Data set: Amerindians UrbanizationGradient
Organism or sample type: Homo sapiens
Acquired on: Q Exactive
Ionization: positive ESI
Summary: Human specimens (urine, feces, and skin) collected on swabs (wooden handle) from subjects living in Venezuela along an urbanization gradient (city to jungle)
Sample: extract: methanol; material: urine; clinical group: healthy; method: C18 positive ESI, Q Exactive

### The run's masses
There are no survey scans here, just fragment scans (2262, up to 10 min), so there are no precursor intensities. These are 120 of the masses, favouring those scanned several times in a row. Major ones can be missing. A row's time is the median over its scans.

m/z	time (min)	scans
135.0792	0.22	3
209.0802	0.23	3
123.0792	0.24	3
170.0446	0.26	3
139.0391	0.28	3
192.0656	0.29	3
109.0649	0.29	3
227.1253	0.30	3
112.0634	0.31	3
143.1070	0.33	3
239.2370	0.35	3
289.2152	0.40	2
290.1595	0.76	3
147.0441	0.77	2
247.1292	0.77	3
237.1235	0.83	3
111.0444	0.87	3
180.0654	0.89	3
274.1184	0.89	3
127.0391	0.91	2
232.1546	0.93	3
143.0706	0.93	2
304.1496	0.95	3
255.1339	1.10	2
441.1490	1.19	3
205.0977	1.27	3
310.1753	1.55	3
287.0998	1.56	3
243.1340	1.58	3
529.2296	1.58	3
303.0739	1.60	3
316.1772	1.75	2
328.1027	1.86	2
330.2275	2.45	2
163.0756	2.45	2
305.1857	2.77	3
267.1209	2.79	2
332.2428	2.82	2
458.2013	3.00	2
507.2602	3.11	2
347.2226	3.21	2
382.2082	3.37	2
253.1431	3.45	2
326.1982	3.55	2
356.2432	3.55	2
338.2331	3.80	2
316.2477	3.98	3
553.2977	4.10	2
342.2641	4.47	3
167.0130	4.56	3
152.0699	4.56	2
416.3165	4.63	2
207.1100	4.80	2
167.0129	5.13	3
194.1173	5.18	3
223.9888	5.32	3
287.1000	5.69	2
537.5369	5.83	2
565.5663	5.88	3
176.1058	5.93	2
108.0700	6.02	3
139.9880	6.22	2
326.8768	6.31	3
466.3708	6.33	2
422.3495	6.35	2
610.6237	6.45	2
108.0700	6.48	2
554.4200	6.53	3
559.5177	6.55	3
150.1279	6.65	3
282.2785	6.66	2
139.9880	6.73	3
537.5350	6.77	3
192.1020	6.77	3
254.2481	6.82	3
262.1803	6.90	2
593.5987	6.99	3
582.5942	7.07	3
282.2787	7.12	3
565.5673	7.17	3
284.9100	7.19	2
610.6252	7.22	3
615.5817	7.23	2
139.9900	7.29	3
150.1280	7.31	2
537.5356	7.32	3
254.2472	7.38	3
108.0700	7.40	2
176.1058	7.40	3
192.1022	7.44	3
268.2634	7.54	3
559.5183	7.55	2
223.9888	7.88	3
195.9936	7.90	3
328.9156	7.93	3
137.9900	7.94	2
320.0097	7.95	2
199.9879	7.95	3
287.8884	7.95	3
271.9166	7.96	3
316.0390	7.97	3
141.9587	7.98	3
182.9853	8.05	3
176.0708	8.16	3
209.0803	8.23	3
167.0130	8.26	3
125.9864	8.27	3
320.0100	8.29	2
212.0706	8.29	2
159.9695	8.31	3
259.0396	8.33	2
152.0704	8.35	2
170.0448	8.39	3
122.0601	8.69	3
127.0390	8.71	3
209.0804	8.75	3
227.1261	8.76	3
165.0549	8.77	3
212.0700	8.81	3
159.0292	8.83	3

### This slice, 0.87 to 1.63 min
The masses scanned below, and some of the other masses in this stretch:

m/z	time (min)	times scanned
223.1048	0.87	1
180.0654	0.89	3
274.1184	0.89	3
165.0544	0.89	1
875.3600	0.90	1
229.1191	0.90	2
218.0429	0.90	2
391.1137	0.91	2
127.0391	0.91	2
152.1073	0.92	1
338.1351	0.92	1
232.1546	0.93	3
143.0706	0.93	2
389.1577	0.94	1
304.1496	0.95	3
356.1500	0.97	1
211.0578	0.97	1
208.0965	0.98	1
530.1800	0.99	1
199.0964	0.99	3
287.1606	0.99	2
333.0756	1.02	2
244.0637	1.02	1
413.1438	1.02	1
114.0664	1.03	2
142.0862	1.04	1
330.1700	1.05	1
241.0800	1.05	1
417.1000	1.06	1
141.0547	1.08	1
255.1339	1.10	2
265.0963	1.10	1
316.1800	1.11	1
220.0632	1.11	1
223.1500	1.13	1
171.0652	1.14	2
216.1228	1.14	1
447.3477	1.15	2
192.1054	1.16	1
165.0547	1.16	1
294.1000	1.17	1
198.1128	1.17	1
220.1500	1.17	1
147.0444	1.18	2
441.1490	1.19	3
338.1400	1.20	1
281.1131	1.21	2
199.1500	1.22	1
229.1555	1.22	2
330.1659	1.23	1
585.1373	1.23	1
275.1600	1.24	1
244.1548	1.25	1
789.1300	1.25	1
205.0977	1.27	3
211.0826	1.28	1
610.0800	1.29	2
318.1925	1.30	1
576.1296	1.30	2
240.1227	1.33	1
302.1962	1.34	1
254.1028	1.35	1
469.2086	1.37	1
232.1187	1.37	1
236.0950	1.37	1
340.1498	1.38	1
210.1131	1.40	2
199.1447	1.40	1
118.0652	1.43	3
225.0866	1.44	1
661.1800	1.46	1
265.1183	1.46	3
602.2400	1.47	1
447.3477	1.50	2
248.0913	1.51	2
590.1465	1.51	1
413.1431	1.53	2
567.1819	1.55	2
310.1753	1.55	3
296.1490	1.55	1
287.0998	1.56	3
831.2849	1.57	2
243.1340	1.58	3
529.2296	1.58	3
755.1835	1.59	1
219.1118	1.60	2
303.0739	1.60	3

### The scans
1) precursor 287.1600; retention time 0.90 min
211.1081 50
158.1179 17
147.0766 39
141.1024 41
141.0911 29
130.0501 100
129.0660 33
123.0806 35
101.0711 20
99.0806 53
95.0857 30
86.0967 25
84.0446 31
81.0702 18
Likely formula C13H22N2O5 ([M+H]+, ion C13H23N2O5+).
Fragment ions: m/z 81.0702 C6H9+ | m/z 84.0446 C4H6NO+ | m/z 86.0967 C5H12N+ | m/z 95.0857 C7H11+ | m/z 99.0806 C6H11O+ | m/z 101.0711 C4H9N2O+ | m/z 123.0806 C8H11O+ | m/z 129.0660 C5H9N2O2+ | m/z 130.0501 C5H8NO3+ | m/z 141.0911 C8H13O2+ | m/z 141.1024 C7H13N2O+ | m/z 147.0766 C5H11N2O3+ | m/z 158.1179 C8H16NO2+ | m/z 211.1081 C10H15N2O3+ (C3H8O2 lost)

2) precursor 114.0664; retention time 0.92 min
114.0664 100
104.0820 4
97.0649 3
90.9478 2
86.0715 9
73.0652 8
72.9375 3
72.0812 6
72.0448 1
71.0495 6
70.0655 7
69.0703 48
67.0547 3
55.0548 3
Best ion formula, uncertain: C4H8N3O+. This spectrum alone may not be enough to confirm it.

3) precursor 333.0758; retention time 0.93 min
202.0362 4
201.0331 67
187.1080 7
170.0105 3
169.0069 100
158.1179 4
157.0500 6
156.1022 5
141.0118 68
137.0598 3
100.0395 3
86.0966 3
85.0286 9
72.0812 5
[M+H]+ of C12H16N2O7S, probably COC(=O)Cc1cn(C2OC(CO)C(O)C2O)c(=S)[nH]c1=O.
Structure candidates, most likely first: COC(=O)Cc1cn(C2OC(CO)C(O)C2O)c(=S)[nH]c1=O as [M+H]+ 0.74 | COC(=O)CSc1[nH]c(=O)cc[n+]1C1OC(CO)C(O)C1O as [M+H]+ 0.04 | something else 0.22
Fragment ions: m/z 72.0812 C4H10N+ | m/z 85.0286 C4H5O2+ | m/z 141.0118 C5H5N2OS+ | m/z 156.1022 C8H14NO2+ | m/z 157.0500 C7H9O4+ | m/z 169.0069 C6H5N2O2S+ | m/z 187.1080 C8H15N2O3+ | m/z 201.0331 C7H9N2O3S+

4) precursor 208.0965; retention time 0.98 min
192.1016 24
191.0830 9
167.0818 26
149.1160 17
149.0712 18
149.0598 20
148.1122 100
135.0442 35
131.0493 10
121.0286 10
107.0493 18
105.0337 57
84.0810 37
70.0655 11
Likely formula C11H13NO3 ([M+H]+, ion C11H14NO3+).
Fragment ions: m/z 70.0655 C4H8N+ | m/z 84.0810 C5H10N+ | m/z 105.0337 C7H5O+ | m/z 107.0493 C7H7O+ | m/z 121.0286 C7H5O2+ (C4H9NO lost) | m/z 131.0493 C9H7O+ (C2H7NO2 lost) | m/z 135.0442 C8H7O2+ (C3H7NO lost) | m/z 149.0598 C9H9O2+ (C2H5NO lost)

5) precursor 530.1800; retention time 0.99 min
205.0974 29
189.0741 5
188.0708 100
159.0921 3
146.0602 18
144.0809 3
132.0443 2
Candidate ion formulas, none certain: C22H32N3O10S+, score 0.29.

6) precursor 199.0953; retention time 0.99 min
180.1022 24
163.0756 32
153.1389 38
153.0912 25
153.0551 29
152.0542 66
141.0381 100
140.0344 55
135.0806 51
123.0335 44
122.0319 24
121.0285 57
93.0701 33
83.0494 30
By mass alone: 140.0344 C6H6NO3+, 135.0806 C9H11O+, 93.0701 C7H9+, 83.0494 C5H7O+.

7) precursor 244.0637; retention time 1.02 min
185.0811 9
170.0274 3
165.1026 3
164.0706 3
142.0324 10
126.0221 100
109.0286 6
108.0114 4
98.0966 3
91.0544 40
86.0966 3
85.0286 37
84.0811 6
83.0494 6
[M+H]+ of C10H13NO4S; best candidate, uncertain: phenylacetyltaurine, O=C(Cc1ccccc1)NCCS(=O)(=O)O.
Structure candidates for C10H13NO4S [M+H]+, most likely first: phenylacetyltaurine, O=C(Cc1ccccc1)NCCS(=O)(=O)O 0.55 | something else 0.45
Fragment ions: m/z 83.0494 C5H7O+ | m/z 84.0811 C5H10N+ | m/z 85.0286 C4H5O2+ | m/z 91.0544 C7H7+ | m/z 109.0286 C6H5O2+ | m/z 126.0221 C2H8NO3S+ | m/z 142.0324 C6H8NOS+ | m/z 185.0811 C9H13O4+ (CHNS lost)

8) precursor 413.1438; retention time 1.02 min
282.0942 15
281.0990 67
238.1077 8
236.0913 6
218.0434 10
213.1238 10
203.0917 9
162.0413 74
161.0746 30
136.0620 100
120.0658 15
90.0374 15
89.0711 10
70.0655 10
[M+H]+ of C15H20N6O8, probably N6-Threonylcarbamoyladenosine, CC(O)C(NC(=O)Nc1ncnc2c1ncn2C1OC(CO)C(O)C1O)C(=O)O.
Structure candidates for C15H20N6O8 [M+H]+, most likely first: N6-Threonylcarbamoyladenosine, CC(O)C(NC(=O)Nc1ncnc2c1ncn2C1OC(CO)C(O)C1O)C(=O)O 0.70 | something else 0.30
Fragment ions: m/z 70.0655 C4H8N+ | m/z 89.0711 C3H9N2O+ | m/z 120.0658 C4H10NO3+ | m/z 136.0620 C5H6N5+ protonated adenine | m/z 162.0413 C6H4N5O+ | m/z 203.0917 C9H15O5+ | m/z 213.1238 C10H17N2O3+ | m/z 236.0913 C12H14NO4+ | m/z 238.1077 C12H16NO4+ | m/z 282.0942 C8H16N3O8+

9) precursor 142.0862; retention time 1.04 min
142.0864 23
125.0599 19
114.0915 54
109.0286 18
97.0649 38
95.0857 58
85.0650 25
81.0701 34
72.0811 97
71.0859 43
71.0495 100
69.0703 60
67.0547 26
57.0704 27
The ion is C7H12NO2+.
Fragment ions: m/z 57.0704 C4H9+ (C3H3NO2 lost) | m/z 67.0547 C5H7+ (C2H5NO2 lost) | m/z 69.0703 C5H9+ (C2H3NO2 lost) | m/z 71.0495 C4H7O+ (C3H5NO lost) | m/z 71.0859 C5H11+ (C2HNO2 lost) | m/z 72.0811 C4H10N+ (C3H2O2 lost) | m/z 81.0701 C6H9+ (CH3NO2 lost) | m/z 85.0650 C5H9O+ (C2H3NO lost) | m/z 97.0649 C6H9O+ (CH3NO lost) | m/z 114.0915 C6H12NO+ (CO lost) | m/z 125.0599 C7H9O2+ (NH3 lost) | m/z 142.0864 precursor

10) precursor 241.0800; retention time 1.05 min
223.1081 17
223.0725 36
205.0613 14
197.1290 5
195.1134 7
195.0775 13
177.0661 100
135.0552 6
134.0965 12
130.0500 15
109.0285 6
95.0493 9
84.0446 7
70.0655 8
By mass alone: 130.0500 C5H8NO3+, 84.0446 C4H6NO+, 70.0655 C4H8N+.

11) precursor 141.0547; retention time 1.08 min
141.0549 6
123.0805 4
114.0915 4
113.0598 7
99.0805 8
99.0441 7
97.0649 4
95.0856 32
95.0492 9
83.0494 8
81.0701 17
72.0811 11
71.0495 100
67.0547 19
The ion is C7H9O3+.
Fragment ions: m/z 67.0547 C5H7+ (C2H2O3 lost) | m/z 71.0495 C4H7O+ (C3H2O2 lost) | m/z 83.0494 C5H7O+ (C2H2O2 lost) | m/z 95.0492 C6H7O+ (CH2O2 lost) | m/z 97.0649 C6H9O+ (CO2 lost) | m/z 99.0441 C5H7O2+ (C2H2O lost) | m/z 113.0598 C6H9O2+ (CO lost) | m/z 141.0549 precursor

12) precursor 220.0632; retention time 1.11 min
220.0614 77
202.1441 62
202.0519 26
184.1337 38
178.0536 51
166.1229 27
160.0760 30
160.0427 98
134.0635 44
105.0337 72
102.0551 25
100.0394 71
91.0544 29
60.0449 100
Neutral losses: H2O to 202.0519, C2H2O to 178.0536, C2H4O2 to 160.0427, C3H2O3 to 134.0635. Candidate ion formulas, none certain: C8H14NO4S+, score 0.60. The first would be C8H13NO4S as [M+H]+. Assuming C8H14NO4S+: assigned ions: 178.0536 C6H12NO3S+, 160.0427 C6H10NO2S+, 134.0635 C5H12NOS+, 105.0337 C7H5O+, 102.0551 C4H8NO2+, 100.0394 C4H6NO2+, 91.0544 C7H7+, 60.0449 C2H6NO+.

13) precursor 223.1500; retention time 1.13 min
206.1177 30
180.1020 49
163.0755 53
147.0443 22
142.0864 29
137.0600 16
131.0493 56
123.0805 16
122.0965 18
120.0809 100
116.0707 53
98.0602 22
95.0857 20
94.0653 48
By mass alone: 95.0857 C7H11+.

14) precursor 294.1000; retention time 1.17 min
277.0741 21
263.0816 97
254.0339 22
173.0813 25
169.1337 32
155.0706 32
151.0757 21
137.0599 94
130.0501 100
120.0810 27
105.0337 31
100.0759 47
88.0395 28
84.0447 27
Likely formula C11H19NO6S ([M+H]+, ion C11H20NO6S+).
Fragment ions: m/z 84.0447 C4H6NO+ | m/z 88.0395 C3H6NO2+ | m/z 100.0759 C5H10NO+ | m/z 105.0337 C7H5O+ | m/z 120.0810 C8H10N+ | m/z 130.0501 C5H8NO3+ | m/z 137.0599 C8H9O2+ | m/z 151.0757 C9H11O2+ | m/z 155.0706 C8H11O3+ | m/z 173.0813 C8H13O4+ | m/z 277.0741 C11H17O6S+ (NH3 lost)

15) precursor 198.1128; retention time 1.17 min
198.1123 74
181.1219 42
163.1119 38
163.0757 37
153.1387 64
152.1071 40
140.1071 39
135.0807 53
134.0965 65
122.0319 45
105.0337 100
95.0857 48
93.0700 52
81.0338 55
The ion is C10H16NO3+.
Fragment ions: m/z 81.0338 C5H5O+ | m/z 93.0700 C7H9+ | m/z 95.0857 C7H11+ | m/z 105.0337 C7H5O+ | m/z 135.0807 C9H11O+ (CH5NO2 lost) | m/z 152.1071 C9H14NO+ (CH2O2 lost) | m/z 163.0757 C10H11O2+ (H2O + NH3 lost) | m/z 198.1123 precursor

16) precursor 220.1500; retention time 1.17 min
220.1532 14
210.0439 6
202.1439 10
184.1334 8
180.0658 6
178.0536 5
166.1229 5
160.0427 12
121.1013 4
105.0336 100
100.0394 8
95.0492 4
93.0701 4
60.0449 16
By mass alone: 60.0449 C2H6NO+.

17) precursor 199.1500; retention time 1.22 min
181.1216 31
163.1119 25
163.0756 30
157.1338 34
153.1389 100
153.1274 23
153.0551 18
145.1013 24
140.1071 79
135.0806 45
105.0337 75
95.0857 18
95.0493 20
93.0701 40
By mass alone: 145.1013 C11H13+, 95.0857 C7H11+, 93.0701 C7H9+.

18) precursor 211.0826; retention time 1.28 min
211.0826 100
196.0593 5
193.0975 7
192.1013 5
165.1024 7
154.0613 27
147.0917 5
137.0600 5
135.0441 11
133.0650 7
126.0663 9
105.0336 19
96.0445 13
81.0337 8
The ion is C8H11N4O3+.
Fragment ions: m/z 81.0337 C5H5O+ | m/z 96.0445 C5H6NO+ | m/z 126.0663 C5H8N3O+ (C3H3NO2 lost) | m/z 154.0613 C6H8N3O2+ (C2H3NO lost) | m/z 196.0593 C7H8N4O3+• | m/z 211.0826 precursor

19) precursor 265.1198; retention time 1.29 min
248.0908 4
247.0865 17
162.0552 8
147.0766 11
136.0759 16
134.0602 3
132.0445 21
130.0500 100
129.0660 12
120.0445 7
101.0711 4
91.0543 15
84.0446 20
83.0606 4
Likely formula C13H16N2O4 ([M+H]+, ion C13H17N2O4+).
Structure candidates for C13H16N2O4 [M+H]+, most likely first: Phenylacetylglutamine, NC(=O)CCC(NC(=O)Cc1ccccc1)C(=O)O 0.10 | something else 0.90
Fragment ions: m/z 83.0606 C4H7N2+ | m/z 84.0446 C4H6NO+ | m/z 91.0543 C7H7+ | m/z 120.0445 C7H6NO+ | m/z 129.0660 C5H9N2O2+ | m/z 130.0500 C5H8NO3+ | m/z 132.0445 C8H6NO+ | m/z 136.0759 C8H10NO+ | m/z 147.0766 C5H11N2O3+ | m/z 162.0552 C9H8NO2+

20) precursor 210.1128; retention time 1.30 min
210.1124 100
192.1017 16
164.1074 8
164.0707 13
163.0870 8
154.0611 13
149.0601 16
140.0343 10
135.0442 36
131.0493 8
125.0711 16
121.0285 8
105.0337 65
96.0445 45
The ion is C11H16NO3+.
Fragment ions: m/z 96.0445 C5H6NO+ | m/z 105.0337 C7H5O+ | m/z 121.0285 C7H5O2+ (C4H11NO lost) | m/z 131.0493 C9H7O+ | m/z 135.0442 C8H7O2+ (C3H9NO lost) | m/z 140.0343 C6H6NO3+ (C5H10 lost) | m/z 149.0601 C9H9O2+ (C2H7NO lost) | m/z 164.0707 C9H10NO2+ (C2H6O lost) | m/z 164.1074 C10H14NO+ (CH2O2 lost) | m/z 192.1017 C11H14NO2+ (H2O lost) | m/z 210.1124 precursor

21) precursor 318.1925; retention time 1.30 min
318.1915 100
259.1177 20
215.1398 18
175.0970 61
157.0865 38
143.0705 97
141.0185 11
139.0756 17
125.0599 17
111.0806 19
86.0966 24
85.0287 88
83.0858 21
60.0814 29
Level 3: CAR 8:1;O2 | C15H27NO6 | [M+H]+. Only the carbons, unsaturation and extra oxygens of the chain are known.
Fragment ions: m/z 60.0814 C3H10N+ | m/z 83.0858 C6H11+ | m/z 85.0287 C4H5O2+ | m/z 86.0966 C5H12N+ | m/z 111.0806 C7H11O+ | m/z 125.0599 C7H9O2+ | m/z 139.0756 C8H11O2+ | m/z 141.0185 C6H5O4+ | m/z 143.0705 C7H11O3+ | m/z 157.0865 C8H13O3+ | m/z 175.0970 C8H15O4+ | m/z 259.1177 C12H19O6+ (C3H9N lost) | m/z 318.1915 precursor

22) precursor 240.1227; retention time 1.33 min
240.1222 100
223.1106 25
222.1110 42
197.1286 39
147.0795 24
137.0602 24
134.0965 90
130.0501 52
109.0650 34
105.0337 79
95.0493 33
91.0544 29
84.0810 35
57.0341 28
Best ion formula, uncertain: C12H18NO4+.
Fragment ions: m/z 57.0341 C3H5O+ | m/z 84.0810 C5H10N+ | m/z 91.0544 C7H7+ | m/z 95.0493 C6H7O+ | m/z 105.0337 C7H5O+ | m/z 109.0650 C7H9O+ | m/z 130.0501 C5H8NO3+ | m/z 134.0965 C9H12N+ | m/z 137.0602 C8H9O2+ | m/z 240.1222 precursor

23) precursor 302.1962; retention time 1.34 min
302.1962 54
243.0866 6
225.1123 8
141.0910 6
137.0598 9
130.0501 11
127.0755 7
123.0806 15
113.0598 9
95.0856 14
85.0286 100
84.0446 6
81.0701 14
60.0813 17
[M+H]+ of CAR 8:1;O, C15H27NO5 (rule-based lipid annotation).
Fragment ions: m/z 60.0813 C3H10N+ | m/z 81.0701 C6H9+ | m/z 84.0446 C4H6NO+ | m/z 85.0286 C4H5O2+ | m/z 95.0856 C7H11+ | m/z 113.0598 C6H9O2+ | m/z 123.0806 C8H11O+ | m/z 127.0755 C7H11O2+ | m/z 130.0501 C5H8NO3+ | m/z 137.0598 C8H9O2+ | m/z 141.0910 C8H13O2+ | m/z 225.1123 C12H17O4+ | m/z 302.1962 precursor

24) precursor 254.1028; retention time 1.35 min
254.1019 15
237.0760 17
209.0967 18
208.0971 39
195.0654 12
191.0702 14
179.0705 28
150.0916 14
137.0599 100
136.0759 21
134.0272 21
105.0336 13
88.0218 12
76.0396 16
Likely formula C12H15NO5 ([M+H]+, ion C12H16NO5+). Class: Carboxylic acids and derivatives.
Fragment ions: m/z 76.0396 C2H6NO2+ | m/z 105.0336 C7H5O+ | m/z 136.0759 C8H10NO+ | m/z 137.0599 C8H9O2+ | m/z 150.0916 C9H12NO+ | m/z 179.0705 C10H11O3+ (C2H5NO2 lost) | m/z 191.0702 C11H11O3+ (CH5NO2 lost) | m/z 195.0654 C10H11O4+ (C2H5NO lost) | m/z 208.0971 C11H14NO3+ (CH2O2 lost) | m/z 237.0760 C12H13O5+ (NH3 lost) | m/z 254.1019 precursor

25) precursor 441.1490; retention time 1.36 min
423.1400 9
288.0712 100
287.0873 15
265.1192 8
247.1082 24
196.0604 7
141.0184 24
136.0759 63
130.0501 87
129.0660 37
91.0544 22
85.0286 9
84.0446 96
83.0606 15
Likely formula C19H24N2O10 ([M+H]+, ion C19H25N2O10+).
Structure candidates for C19H24N2O10 [M+H]+, most likely first: NC(=O)CCC(NC(=O)Cc1ccccc1)C(=O)OC1OC(C(=O)O)C(O)C(O)C1O (in silico) 0.13 | something else 0.87
Fragment ions: m/z 83.0606 C4H7N2+ | m/z 84.0446 C4H6NO+ | m/z 85.0286 C4H5O2+ | m/z 91.0544 C7H7+ | m/z 129.0660 C5H9N2O2+ | m/z 130.0501 C5H8NO3+ | m/z 136.0759 C8H10NO+ | m/z 141.0184 C6H5O4+ | m/z 196.0604 C9H10NO4+ | m/z 247.1082 C13H15N2O3+ | m/z 265.1192 C13H17N2O4+ | m/z 287.0873 C11H15N2O7+ | m/z 288.0712 C11H14NO8+ | m/z 423.1400 C19H23N2O9+ (H2O lost)

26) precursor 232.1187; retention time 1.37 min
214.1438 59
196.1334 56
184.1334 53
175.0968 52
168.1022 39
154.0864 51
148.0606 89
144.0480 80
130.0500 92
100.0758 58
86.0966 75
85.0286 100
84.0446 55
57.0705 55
Likely formula C10H17NO5 ([M+H]+, ion C10H18NO5+).
Structure candidates for C10H17NO5 [M+H]+, most likely first: CC(C)CC(=O)NC(CCC(=O)O)C(=O)O 0.18 | 2-(2-methylbutanoylamino)pentanedioic acid, CCC(C)C(=O)NC(CCC(=O)O)C(=O)O 0.10 | something else 0.72
Fragment ions: m/z 57.0705 C4H9+ | m/z 84.0446 C4H6NO+ | m/z 85.0286 C4H5O2+ | m/z 86.0966 C5H12N+ | m/z 100.0758 C5H10NO+ | m/z 130.0500 C5H8NO3+ | m/z 148.0606 C5H10NO4+ (C5H8O lost) | m/z 154.0864 C8H12NO2+ (C2H6O3 lost) | m/z 168.1022 C9H14NO2+ (CH2O2 + H2O lost) | m/z 175.0968 C8H15O4+ (C2H3NO lost)

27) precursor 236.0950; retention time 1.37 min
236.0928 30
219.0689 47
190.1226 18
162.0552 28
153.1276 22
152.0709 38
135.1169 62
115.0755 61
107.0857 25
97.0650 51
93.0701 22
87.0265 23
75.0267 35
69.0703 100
Likely formula C9H17NO4S ([M+H]+, ion C9H18NO4S+). Class: Carboxylic acids and derivatives.
Structure candidates for C9H17NO4S [M+H]+, most likely first: 6-(2-amino-2-carboxyethyl)sulfanylhexanoic acid, NC(CSCCCCCC(=O)O)C(=O)O 0.36 | something else 0.64
Fragment ions: m/z 69.0703 C5H9+ | m/z 75.0267 C3H7S+ | m/z 87.0265 C4H7S+ | m/z 93.0701 C7H9+ | m/z 97.0650 C6H9O+ | m/z 107.0857 C8H11+ | m/z 115.0755 C6H11O2+ | m/z 152.0709 C8H10NO2+ | m/z 219.0689 C9H15O4S+ (NH3 lost) | m/z 236.0928 precursor

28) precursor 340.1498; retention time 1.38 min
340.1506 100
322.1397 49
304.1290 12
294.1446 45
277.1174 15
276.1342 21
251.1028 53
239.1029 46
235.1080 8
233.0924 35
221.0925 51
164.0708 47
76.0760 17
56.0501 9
Likely formula C15H21N3O6 ([M+H]+, ion C15H22N3O6+).
Fragment ions: m/z 56.0501 C3H6N+ | m/z 76.0760 C3H10NO+ | m/z 164.0708 C9H10NO2+ | m/z 221.0925 C11H13N2O3+ | m/z 233.0924 C12H13N2O3+ | m/z 235.1080 C12H15N2O3+ | m/z 239.1029 C11H15N2O4+ | m/z 251.1028 C12H15N2O4+ (C3H7NO2 lost) | m/z 276.1342 C14H18N3O3+ (CH2O2 + H2O lost) | m/z 277.1174 C14H17N2O4+ (CH5NO2 lost) | m/z 294.1446 C14H20N3O4+ (CH2O2 lost) | m/z 304.1290 C15H18N3O4+ (2 H2O lost) | m/z 322.1397 C15H20N3O5+ (H2O lost) | m/z 340.1506 precursor

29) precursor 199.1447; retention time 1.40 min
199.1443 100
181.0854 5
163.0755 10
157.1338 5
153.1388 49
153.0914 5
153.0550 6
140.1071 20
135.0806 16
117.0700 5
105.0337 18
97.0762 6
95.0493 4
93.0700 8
The ion is C10H19N2O2+.
Fragment ions: m/z 93.0700 C7H9+ | m/z 95.0493 C6H7O+ | m/z 97.0762 C5H9N2+ | m/z 105.0337 C7H5O+ | m/z 117.0700 C9H9+ | m/z 135.0806 C9H11O+ | m/z 140.1071 C8H14NO+ (C2H5NO lost) | m/z 153.0914 C9H13O2+ (CH6N2 lost) | m/z 153.1388 C9H17N2+ (CH2O2 lost) | m/z 157.1338 C8H17N2O+ (C2H2O lost) | m/z 199.1443 precursor

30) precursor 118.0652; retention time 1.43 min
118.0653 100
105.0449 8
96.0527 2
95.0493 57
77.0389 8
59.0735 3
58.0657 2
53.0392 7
Best ion formula, uncertain: C8H8N+.

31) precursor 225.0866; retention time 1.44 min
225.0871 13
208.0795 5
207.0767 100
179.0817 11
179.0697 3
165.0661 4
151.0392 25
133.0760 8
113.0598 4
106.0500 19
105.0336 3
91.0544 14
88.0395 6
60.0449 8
Likely formula C10H12N2O4 ([M+H]+, ion C10H13N2O4+).
Structure candidates for C10H12N2O4 [M+H]+, most likely first: 3-[5-(2-carboxyethyl)pyrazin-2-yl]propanoic acid, O=C(O)CCc1cnc(CCC(=O)O)cn1 0.44 | something else 0.56
Fragment ions: m/z 60.0449 C2H6NO+ | m/z 88.0395 C3H6NO2+ | m/z 91.0544 C7H7+ | m/z 106.0500 C3H8NO3+ | m/z 113.0598 C6H9O2+ | m/z 133.0760 C8H9N2+ (C2H4O4 lost) | m/z 151.0392 C8H7O3+ (C2H6N2O lost) | m/z 179.0817 C9H11N2O2+ (CH2O2 lost) | m/z 207.0767 C10H11N2O3+ (H2O lost) | m/z 225.0871 precursor

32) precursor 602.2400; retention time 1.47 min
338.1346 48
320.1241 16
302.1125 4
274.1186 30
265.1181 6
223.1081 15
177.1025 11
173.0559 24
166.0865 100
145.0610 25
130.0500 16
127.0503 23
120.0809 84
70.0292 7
By mass alone: 173.0559 C6H9N2O4+, 145.0610 C5H9N2O3+, 130.0500 C5H8NO3+, 127.0503 C5H7N2O2+, 120.0809 C8H10N+, 70.0292 C3H4NO+. Possible markers: 120.0809 (phenylalanine immonium).

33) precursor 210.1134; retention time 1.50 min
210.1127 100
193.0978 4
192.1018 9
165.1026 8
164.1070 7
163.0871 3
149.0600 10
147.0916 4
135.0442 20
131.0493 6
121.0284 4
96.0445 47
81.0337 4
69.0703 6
The ion is C11H16NO3+. A better scan would help confirm this.
Fragment ions: m/z 69.0703 C5H9+ | m/z 81.0337 C5H5O+ | m/z 96.0445 C5H6NO+ | m/z 121.0284 C7H5O2+ (C4H11NO lost) | m/z 131.0493 C9H7O+ | m/z 135.0442 C8H7O2+ (C3H9NO lost) | m/z 149.0600 C9H9O2+ (C2H7NO lost) | m/z 164.1070 C10H14NO+ (CH2O2 lost) | m/z 192.1018 C11H14NO2+ (H2O lost) | m/z 210.1127 precursor

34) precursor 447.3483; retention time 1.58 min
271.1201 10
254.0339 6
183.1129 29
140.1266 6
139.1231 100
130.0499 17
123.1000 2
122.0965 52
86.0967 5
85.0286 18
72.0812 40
By mass alone: 139.1231 C8H15N2+, 130.0499 C5H8NO3+, 122.0965 C8H12N+, 86.0967 C5H12N+, 85.0286 C4H5O2+, 72.0812 C4H10N+.

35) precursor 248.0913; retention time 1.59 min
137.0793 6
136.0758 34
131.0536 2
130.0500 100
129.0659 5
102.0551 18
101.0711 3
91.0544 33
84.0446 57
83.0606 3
Tentatively N-Phenylacetylglutamic acid, O=C(O)CCC(NC(=O)Cc1ccccc1)C(=O)O or a related isomer (C13H15NO5, [M+H-H2O]+).
Structure candidates for C13H15NO5 [M+H-H2O]+, most likely first: N-Phenylacetylglutamic acid, O=C(O)CCC(NC(=O)Cc1ccccc1)C(=O)O 0.45 | something else 0.55
Fragment ions: m/z 84.0446 C4H6NO+ | m/z 91.0544 C7H7+ | m/z 102.0551 C4H8NO2+ | m/z 130.0500 C5H8NO3+ | m/z 136.0758 C8H10NO+

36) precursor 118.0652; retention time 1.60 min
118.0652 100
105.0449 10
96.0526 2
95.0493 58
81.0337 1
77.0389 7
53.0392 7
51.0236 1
Best ion formula, uncertain: C8H8N+.

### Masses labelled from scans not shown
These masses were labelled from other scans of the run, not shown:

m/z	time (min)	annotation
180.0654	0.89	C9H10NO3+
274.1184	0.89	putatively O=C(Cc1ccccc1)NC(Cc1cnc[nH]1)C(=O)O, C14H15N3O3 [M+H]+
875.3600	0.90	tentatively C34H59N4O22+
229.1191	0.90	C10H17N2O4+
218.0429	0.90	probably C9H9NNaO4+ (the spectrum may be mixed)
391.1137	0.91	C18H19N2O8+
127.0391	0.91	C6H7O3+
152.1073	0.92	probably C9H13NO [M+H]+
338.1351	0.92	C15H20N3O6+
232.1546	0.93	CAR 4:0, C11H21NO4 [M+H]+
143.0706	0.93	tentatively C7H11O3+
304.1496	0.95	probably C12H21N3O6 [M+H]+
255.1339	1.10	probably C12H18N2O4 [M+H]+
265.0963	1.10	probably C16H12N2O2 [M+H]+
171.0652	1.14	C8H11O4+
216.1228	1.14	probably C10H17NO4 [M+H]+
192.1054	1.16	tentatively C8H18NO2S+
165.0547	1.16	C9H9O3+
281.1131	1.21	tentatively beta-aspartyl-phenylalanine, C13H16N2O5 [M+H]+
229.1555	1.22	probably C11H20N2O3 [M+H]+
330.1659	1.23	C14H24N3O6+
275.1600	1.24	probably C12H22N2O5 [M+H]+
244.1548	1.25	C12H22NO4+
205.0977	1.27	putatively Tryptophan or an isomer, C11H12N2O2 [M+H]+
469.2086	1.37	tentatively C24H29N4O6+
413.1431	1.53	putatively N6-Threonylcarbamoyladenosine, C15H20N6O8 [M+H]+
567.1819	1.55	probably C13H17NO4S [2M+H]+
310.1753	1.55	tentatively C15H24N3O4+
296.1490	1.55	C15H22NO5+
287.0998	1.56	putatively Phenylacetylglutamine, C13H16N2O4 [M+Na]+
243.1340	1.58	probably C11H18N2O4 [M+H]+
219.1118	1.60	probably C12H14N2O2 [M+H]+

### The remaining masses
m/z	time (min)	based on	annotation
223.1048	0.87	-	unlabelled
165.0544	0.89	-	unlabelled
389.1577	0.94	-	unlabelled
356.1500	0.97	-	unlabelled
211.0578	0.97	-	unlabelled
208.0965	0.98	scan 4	probably C11H13NO3 [M+H]+
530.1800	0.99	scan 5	unlabelled
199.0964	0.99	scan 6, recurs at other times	unlabelled (perhaps background, or a peak's tail)
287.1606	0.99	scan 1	probably C13H22N2O5 [M+H]+
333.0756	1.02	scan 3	likely COC(=O)Cc1cn(C2OC(CO)C(O)C2O)c(=S)[nH]c1=O, C12H16N2O7S [M+H]+
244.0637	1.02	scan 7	tentatively phenylacetyltaurine, C10H13NO4S [M+H]+
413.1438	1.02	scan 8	likely N6-Threonylcarbamoyladenosine, C15H20N6O8 [M+H]+
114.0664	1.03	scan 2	tentatively C4H8N3O+
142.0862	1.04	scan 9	C7H12NO2+
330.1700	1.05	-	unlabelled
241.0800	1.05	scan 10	unlabelled
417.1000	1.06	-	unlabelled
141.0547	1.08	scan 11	C7H9O3+
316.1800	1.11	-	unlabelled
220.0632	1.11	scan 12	unlabelled
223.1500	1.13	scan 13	unlabelled
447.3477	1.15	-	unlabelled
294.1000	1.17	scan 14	probably C11H19NO6S [M+H]+
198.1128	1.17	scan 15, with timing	probably [M+H-H2O]+ of the molecule that gives 216.1228 (C10H17NO4)
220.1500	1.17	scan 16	unlabelled
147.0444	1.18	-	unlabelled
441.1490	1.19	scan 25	probably C19H24N2O10 [M+H]+
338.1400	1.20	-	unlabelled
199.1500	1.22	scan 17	unlabelled
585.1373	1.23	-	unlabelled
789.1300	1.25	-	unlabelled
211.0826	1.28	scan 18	C8H11N4O3+
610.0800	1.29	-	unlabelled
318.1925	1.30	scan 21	CAR 8:1;O2, C15H27NO6 [M+H]+
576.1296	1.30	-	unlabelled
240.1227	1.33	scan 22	tentatively C12H18NO4+
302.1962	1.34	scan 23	CAR 8:1;O, C15H27NO5 [M+H]+
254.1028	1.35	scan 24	probably C12H15NO5 [M+H]+
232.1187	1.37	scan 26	probably C10H17NO5 [M+H]+
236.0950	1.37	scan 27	probably C9H17NO4S [M+H]+
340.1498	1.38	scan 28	probably C15H21N3O6 [M+H]+
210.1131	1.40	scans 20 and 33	C11H16NO3+
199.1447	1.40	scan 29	C10H19N2O2+
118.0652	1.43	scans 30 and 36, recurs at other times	tentatively C8H8N+ (perhaps background, or a peak's tail)
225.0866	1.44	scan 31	probably C10H12N2O4 [M+H]+
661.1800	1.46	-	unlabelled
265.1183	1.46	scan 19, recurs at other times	probably C13H16N2O4 [M+H]+ (perhaps background, or a peak's tail)
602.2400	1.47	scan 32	unlabelled
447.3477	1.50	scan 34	unlabelled
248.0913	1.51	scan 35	tentatively N-Phenylacetylglutamic acid or an isomer, C13H15NO5 [M+H-H2O]+
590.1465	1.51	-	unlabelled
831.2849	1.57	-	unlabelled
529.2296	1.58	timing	probably [2M+H]+ of the molecule that gives 287.0998 (putatively Phenylacetylglutamine)
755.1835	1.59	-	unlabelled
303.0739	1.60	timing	probably [M+K]+ of the molecule that gives 287.0998 (putatively Phenylacetylglutamine)

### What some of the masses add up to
- At 1.14 min, 2 masses probably come from one molecule, C10H17NO4: 216.1228 [M+H]+ and 198.1128 [M+H-H2O]+.
- At 1.56 min, 3 masses probably come from one molecule, putatively Phenylacetylglutamine (C13H16N2O4): 287.0998 [M+Na]+, 303.0739 [M+K]+ and 529.2296 [2M+H]+.